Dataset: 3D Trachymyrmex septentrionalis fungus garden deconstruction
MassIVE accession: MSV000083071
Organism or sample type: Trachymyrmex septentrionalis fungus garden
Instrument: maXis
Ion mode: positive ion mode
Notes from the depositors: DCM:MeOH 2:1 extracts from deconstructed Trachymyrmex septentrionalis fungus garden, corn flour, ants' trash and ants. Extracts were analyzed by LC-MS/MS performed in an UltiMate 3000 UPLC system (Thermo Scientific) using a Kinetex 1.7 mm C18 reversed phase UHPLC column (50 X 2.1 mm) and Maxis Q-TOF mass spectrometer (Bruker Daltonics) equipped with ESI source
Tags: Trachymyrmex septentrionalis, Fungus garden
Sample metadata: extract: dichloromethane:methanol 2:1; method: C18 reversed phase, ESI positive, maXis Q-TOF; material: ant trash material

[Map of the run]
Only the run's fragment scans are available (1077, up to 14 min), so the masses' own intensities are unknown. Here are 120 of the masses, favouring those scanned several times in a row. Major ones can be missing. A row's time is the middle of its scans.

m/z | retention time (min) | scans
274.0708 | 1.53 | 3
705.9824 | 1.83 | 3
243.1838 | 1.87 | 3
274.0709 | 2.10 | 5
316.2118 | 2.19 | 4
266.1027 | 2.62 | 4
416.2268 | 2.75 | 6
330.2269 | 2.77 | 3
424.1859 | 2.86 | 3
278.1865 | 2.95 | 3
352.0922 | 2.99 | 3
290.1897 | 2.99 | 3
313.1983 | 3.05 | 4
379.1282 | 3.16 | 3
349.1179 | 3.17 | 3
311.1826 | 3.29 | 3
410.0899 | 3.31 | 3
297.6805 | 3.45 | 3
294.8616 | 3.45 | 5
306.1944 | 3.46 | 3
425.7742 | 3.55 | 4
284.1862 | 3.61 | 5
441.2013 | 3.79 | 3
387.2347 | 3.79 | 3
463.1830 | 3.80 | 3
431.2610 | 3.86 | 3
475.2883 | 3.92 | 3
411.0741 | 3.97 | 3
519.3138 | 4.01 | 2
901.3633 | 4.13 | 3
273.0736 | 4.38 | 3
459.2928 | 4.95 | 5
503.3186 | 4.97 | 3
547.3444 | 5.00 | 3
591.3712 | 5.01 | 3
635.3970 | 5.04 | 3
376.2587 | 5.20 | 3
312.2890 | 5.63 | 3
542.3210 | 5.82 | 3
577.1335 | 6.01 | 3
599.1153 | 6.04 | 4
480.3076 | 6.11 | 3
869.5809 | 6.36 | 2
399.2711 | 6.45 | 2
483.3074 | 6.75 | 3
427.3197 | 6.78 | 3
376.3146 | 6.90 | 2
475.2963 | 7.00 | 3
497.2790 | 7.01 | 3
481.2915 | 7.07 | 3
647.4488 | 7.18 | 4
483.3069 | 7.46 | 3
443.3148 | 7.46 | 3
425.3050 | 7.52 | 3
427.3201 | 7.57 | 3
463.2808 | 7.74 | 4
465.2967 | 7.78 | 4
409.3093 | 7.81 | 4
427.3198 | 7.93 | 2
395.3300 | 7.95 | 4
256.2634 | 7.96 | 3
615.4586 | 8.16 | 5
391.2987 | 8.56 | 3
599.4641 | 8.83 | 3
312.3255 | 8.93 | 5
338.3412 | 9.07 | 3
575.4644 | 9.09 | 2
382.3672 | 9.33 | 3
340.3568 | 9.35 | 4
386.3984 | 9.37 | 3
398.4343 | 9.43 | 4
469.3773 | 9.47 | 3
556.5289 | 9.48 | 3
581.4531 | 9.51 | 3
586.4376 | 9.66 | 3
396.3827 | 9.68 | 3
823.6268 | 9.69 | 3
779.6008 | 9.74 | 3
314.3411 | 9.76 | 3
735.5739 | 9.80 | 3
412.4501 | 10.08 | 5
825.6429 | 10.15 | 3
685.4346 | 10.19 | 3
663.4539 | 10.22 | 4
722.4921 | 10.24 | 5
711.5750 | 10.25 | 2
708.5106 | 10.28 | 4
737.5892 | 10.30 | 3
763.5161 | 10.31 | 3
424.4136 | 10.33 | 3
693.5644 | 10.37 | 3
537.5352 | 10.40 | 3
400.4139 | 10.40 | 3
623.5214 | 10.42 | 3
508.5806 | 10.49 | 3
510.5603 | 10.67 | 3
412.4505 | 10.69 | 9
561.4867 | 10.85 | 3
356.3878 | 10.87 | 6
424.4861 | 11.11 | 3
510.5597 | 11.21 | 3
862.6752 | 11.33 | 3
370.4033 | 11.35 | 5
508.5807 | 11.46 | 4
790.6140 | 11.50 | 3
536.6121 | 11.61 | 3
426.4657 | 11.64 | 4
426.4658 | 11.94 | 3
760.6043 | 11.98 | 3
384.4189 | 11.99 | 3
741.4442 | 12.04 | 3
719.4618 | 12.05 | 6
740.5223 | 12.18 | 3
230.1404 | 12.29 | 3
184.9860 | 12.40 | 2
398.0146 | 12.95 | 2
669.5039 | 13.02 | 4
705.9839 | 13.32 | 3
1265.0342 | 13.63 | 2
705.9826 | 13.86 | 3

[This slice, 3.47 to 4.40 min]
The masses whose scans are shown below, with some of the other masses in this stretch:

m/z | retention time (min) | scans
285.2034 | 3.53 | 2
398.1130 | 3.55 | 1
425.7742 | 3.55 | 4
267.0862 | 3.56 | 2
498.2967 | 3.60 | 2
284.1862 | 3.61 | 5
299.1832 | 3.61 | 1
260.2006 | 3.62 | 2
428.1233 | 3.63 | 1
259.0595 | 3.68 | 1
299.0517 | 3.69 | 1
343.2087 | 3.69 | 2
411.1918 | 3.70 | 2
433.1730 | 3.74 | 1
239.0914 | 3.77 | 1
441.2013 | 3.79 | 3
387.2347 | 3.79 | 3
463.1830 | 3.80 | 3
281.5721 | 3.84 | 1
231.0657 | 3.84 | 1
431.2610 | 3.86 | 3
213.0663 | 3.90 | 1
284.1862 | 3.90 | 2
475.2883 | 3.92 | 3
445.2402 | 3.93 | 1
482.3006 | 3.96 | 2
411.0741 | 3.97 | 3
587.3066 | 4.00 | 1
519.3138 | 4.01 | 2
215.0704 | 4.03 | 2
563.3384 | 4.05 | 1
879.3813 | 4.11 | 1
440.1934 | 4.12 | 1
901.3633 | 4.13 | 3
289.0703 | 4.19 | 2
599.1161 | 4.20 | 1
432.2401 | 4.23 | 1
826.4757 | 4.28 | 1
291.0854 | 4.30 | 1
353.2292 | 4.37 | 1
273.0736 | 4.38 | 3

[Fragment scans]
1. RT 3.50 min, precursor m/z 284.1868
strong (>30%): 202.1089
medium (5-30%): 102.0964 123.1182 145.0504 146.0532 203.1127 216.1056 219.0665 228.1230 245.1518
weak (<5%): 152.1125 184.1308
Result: The ion is C15H26NO4+. This scan alone may not settle the call. (p = 0.91).
Peak formulas, by exact mass: 123.1182 C9H15+ loss of C6H11NO4; 145.0504 C6H9O4+ loss of C9H17N; 202.1089 C9H16NO4+ loss of C6H10; 228.1230 C11H18NO4+ loss of C4H8

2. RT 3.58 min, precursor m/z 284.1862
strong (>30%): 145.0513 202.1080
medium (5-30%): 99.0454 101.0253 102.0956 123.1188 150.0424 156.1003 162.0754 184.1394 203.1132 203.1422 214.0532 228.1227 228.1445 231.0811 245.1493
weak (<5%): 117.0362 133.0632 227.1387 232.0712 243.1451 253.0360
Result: Ion formula probably C15H26NO4+. This scan alone may not settle the call. (p = 0.83).
Peak formulas, by exact mass: 99.0454 C5H7O2+ loss of C10H19NO2; 145.0513 C6H9O4+ loss of C9H17N; 202.1080 C9H16NO4+ loss of C6H10; 228.1227 C11H18NO4+ loss of C4H8

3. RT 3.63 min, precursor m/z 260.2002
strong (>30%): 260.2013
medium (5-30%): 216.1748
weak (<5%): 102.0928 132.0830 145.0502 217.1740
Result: Likely formula C17H25NO ([M+H]+, ion C17H26NO+). This scan alone may not settle the call. (p = 0.84).
Peak formulas, by exact mass: 102.0928 C5H12NO+ loss of C12H14; 216.1748 C15H22N+ loss of C2H4O; 260.2013 precursor

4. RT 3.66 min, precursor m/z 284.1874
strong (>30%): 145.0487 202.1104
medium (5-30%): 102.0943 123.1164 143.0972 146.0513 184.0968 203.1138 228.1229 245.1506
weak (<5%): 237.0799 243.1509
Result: Ion formula probably C15H26NO4+. This scan alone may not settle the call. Much of the strong signal is not assigned to this ion.

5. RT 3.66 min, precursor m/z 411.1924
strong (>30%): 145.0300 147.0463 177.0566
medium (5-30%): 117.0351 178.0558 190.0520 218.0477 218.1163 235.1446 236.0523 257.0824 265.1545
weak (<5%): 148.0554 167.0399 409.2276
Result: Likely COc1cc(C=CC(=O)NCCCCNC(=O)C=Cc2ccc(O)cc2)ccc1O (C23H26N2O5, [M+H]+). (p = 0.74).
Chance of each structure for C23H26N2O5 [M+H]+: COc1cc(C=CC(=O)NCCCCNC(=O)C=Cc2ccc(O)cc2)ccc1O (0.74); something else (0.26)
Peak formulas, by exact mass: 117.0351 C8H5O+; 145.0300 C9H5O2+; 177.0566 C10H9O3+ feruloyl acylium; 190.0520 C10H8NO3+; 235.1446 C13H19N2O2+ from *NCCCCNC(=O)C=Cc1ccc(O)cc1; 257.0824 C15H13O4+ loss of C8H14N2O; 265.1545 C14H21N2O3+ loss of C9H6O2

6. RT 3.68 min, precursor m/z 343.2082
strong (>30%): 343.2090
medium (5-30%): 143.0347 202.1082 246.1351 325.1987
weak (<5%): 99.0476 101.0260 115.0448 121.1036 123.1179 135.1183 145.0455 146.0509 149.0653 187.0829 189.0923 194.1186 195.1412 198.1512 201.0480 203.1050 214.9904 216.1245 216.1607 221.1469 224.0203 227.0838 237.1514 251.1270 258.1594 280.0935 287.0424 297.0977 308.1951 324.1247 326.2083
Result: The ion is C16H32NaO6+. This scan alone may not settle the call.

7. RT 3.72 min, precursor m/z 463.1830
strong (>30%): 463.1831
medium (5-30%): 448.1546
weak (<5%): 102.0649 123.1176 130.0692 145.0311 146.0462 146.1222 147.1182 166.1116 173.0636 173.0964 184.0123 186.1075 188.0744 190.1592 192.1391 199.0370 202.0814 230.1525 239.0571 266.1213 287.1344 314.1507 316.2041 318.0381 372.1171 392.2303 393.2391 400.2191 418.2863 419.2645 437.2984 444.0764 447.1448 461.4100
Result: Ion formula probably C24H28N2NaO6+.

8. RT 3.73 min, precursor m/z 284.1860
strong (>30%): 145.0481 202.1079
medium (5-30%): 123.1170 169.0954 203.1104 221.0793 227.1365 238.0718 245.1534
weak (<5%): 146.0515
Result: The ion is C15H26NO4+. This scan alone may not settle the call. (p = 0.92).
Peak formulas, by exact mass: 123.1170 C9H15+ loss of C6H11NO4; 202.1079 C9H16NO4+ loss of C6H10

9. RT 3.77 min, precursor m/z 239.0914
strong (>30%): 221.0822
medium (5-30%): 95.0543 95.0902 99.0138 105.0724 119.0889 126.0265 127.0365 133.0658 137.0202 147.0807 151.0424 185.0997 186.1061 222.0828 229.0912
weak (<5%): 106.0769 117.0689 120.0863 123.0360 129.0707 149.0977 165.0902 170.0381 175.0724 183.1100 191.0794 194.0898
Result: Likely formula C12H14O5 ([M+H]+, ion C12H15O5+). (p = 0.84).
Chance of each structure for C12H14O5 [M+H]+: 3,4,5-Trimethoxycinnamic acid, COc1cc(C=CC(=O)O)cc(OC)c1OC (0.07); Sclerotinin B, Cc1c(O)c(C)c2c(c1O)C(=O)OC(C)(O)C2 (0.03); something else (0.90)
Peak formulas, by exact mass: 129.0707 C10H9+ loss of C2H6O5; 133.0658 C9H9O+ loss of C3H6O4; 147.0807 C10H11O+ loss of C2H4O4; 149.0977 C10H13O+ loss of C2H2O4; 221.0822 C12H13O4+ loss of H2O

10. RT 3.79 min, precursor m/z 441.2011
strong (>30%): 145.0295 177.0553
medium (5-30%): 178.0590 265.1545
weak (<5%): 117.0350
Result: Putatively Diferuloyl putrescine (C24H28N2O6, [M+H]+): COc1cc(C=CC(=O)NCCCCNC(=O)C=Cc2ccc(O)c(OC)c2)ccc1O.
Peak formulas, by exact mass: 117.0350 C8H5O+; 145.0295 C9H5O2+; 177.0553 C10H9O3+ feruloyl acylium; 265.1545 C14H21N2O3+ from *NCCCCNC(=O)C=Cc1ccc(O)c(OC)c1

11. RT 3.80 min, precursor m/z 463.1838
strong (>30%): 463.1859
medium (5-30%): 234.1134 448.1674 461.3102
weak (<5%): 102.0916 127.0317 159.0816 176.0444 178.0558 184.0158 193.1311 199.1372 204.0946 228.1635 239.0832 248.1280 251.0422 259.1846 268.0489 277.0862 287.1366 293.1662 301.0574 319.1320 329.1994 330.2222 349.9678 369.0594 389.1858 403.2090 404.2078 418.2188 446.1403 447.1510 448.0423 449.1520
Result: Appears at about the same time as scan 10, and the two masses fit one molecule, C24H28N2O6, as [M+H]+ there and [M+Na]+ here. That would make the ion C24H28N2NaO6+.

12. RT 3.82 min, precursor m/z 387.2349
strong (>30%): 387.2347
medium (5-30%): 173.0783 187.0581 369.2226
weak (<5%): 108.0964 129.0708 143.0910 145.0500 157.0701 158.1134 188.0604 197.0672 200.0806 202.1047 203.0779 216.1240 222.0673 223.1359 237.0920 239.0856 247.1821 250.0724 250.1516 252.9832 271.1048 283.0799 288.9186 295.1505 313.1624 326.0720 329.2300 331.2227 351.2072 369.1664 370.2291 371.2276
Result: Ion formula probably C18H36NaO7+.

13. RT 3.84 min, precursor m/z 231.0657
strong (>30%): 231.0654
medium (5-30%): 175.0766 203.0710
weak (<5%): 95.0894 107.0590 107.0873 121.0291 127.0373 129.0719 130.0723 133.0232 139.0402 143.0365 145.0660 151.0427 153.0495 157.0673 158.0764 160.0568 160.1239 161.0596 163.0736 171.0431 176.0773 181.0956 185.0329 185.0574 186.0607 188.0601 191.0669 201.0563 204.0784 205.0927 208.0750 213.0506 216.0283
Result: The ion is C13H11O4+. (p = 0.95).
Chance of each structure for C13H10O4 [M+H]+: 5-hydroxy-3,7-dimethyl-1-oxoindene-4,6-dicarbaldehyde, CC1=CC(=O)c2c(C)c(C=O)c(O)c(C=O)c21 (0.20); COc1c2c(cc3occc13)C1OC1(C)C2=O (0.04); Cc1cc2c(C=O)c3oc(C)cc3c(O)c2o1 (0.03); something else (0.73)
Peak formulas, by exact mass: 121.0291 C7H5O2+ loss of C6H6O2; 139.0402 C7H7O3+ loss of C6H4O; 145.0660 C10H9O+ loss of C3H2O3; 161.0596 C10H9O2+ loss of C3H2O2; 175.0766 C11H11O2+ loss of C2O2; 201.0563 C12H9O3+ loss of CH2O; 203.0710 C12H11O3+ loss of CO; 231.0654 precursor

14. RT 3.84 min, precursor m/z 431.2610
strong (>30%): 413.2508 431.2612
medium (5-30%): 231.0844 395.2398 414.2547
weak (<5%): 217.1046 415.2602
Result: Likely formula C20H40O8 ([M+Na]+, ion C20H40NaO8+). This scan alone may not settle the call. (p = 0.76).
Peak formulas, by exact mass: 217.1046 C8H18NaO5+; 231.0844 C8H16NaO6+; 413.2508 C20H38NaO7+ loss of H2O; 431.2612 precursor

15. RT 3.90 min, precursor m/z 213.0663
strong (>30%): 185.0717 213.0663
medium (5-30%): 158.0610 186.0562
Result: Neutral formula C12H8N2O2 ([M+H]+); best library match 2-Amino-3H-phenoxazin-3-one, SMILES Nc1cc2nc3ccccc3oc-2cc1=O.
Peak formulas, by exact mass: 158.0610 C10H8NO+ loss of C2HNO; 185.0717 C11H9N2O+ loss of CO; 186.0562 C11H8NO2+ loss of HCN; 213.0663 precursor

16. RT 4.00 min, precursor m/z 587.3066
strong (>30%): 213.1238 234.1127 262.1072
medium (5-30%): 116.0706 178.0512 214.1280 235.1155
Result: The ion is C30H43N4O8+. This ion alone may not settle the call. (p = 0.92).
Peak formulas, by exact mass: 116.0706 C5H10NO2+; 178.0512 C9H8NO3+; 213.1238 C10H17N2O3+; 234.1127 C13H16NO3+

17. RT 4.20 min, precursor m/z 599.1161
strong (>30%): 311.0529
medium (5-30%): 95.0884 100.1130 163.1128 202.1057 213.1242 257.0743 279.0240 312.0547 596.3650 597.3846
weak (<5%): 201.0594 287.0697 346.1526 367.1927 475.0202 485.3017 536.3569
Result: Ion formula probably C30H24NaO12+. (p = 0.58).
Peak formulas, by exact mass: 163.1128 C11H15O+; 311.0529 C15H12NaO6+

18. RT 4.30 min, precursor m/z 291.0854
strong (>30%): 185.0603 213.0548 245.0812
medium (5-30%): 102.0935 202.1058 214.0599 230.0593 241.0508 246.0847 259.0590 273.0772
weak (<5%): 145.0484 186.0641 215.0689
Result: Likely formula C15H14O6 ([M+H]+, ion C15H15O6+). (p = 0.82).
Chance of each structure for C15H14O6 [M+H]+: Plumericin, CC=C1C(=O)OC23C=CC4C(C(=O)OC)=COC(OC12)C43 (0.25); COC1=CC(=O)c2c(O)c(CO)c3c(c2C1=O)CC(C)O3 (0.05); something else (0.70)
Peak formulas, by exact mass: 185.0603 C12H9O2+ loss of C3H6O4; 213.0548 C13H9O3+ loss of C2H6O3; 230.0593 C13H10O4+•; 241.0508 C14H9O4+; 245.0812 C14H13O4+ loss of CH2O2; 273.0772 C15H13O5+ loss of H2O

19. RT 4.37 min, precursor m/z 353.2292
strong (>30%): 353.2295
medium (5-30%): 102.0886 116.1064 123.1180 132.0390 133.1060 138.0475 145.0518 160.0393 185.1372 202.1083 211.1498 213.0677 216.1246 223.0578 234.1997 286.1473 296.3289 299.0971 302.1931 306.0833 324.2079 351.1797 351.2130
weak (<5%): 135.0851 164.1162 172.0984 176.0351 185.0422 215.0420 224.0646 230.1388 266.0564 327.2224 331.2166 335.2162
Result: Fragments with one fitting formula: 123.1180 C9H15+. No confident formula. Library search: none.

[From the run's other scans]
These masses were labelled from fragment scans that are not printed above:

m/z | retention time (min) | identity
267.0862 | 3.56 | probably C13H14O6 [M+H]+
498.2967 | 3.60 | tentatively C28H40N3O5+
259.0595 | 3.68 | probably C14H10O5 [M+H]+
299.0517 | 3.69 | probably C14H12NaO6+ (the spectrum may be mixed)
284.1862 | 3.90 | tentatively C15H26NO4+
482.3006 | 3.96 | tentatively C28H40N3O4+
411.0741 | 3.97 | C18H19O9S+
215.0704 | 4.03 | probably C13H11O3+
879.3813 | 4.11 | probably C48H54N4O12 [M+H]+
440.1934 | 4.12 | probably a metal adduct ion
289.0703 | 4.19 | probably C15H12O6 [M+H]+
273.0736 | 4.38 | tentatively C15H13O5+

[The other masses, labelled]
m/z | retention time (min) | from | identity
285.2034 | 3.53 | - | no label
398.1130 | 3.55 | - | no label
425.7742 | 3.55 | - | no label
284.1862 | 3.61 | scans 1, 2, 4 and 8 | probably C15H26NO4+
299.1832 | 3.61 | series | likely a PEG-type polymer or detergent, in a series 44.026 Da apart in neutral mass
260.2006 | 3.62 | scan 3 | probably C17H25NO [M+H]+
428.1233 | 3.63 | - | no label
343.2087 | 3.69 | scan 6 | probably C16H32NaO6+, in a PEG-type series, so probably a contaminant
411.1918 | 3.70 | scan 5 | likely COc1cc(C=CC(=O)NCCCCNC(=O)C=Cc2ccc(O)cc2)ccc1O, C23H26N2O5 [M+H]+
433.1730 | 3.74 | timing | probably [M+Na]+ of the molecule that gives 411.1918 (C23H26N2O5)
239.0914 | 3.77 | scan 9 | probably C12H14O5 [M+H]+
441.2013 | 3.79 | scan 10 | putatively Diferuloyl putrescine, C24H28N2O6 [M+H]+
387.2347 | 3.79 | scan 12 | tentatively C18H36NaO7+, in a PEG-type series, so probably a contaminant
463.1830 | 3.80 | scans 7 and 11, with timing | probably [M+Na]+ of the molecule that gives 441.2013 (putatively Diferuloyl putrescine)
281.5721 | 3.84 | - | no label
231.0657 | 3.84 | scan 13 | C13H11O4+
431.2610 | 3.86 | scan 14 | probably C20H40O8 [M+Na]+, in a PEG-type series, so probably a contaminant
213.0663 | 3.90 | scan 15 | putatively 2-Amino-3H-phenoxazin-3-one, C12H8N2O2 [M+H]+
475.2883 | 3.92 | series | likely a PEG-type polymer or detergent, in a series 44.026 Da apart in neutral mass
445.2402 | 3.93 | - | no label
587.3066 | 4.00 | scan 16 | probably C30H43N4O8+
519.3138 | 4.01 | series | likely a PEG-type polymer or detergent, in a series 44.026 Da apart in neutral mass
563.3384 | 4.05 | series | likely a PEG-type polymer or detergent, in a series 44.026 Da apart in neutral mass
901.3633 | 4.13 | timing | probably [M+Na]+ of the molecule that gives 879.3813 (C48H54N4O12)
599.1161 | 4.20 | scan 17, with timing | probably [2M+Na]+ of the molecule that gives 289.0703 (C15H12O6)
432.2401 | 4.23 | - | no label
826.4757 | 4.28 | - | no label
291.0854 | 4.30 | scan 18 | probably C15H14O6 [M+H]+
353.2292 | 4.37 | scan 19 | no label

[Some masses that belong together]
- At 3.70 min, 2 masses probably come from one molecule, likely COc1cc(C=CC(=O)NCCCCNC(=O)C=Cc2ccc(O)cc2)ccc1O (C23H26N2O5): 411.1918 [M+H]+ and 433.1730 [M+Na]+.
- At 3.79 min, 2 masses probably come from one molecule, putatively Diferuloyl putrescine (C24H28N2O6): 441.2013 [M+H]+ and 463.1830 [M+Na]+.
- At 4.11 min, 2 masses probably come from one molecule, C48H54N4O12: 879.3813 [M+H]+ and 901.3633 [M+Na]+.
- At 4.19 min, 2 masses probably come from one molecule, C15H12O6: 289.0703 [M+H]+ and 599.1161 [2M+Na]+.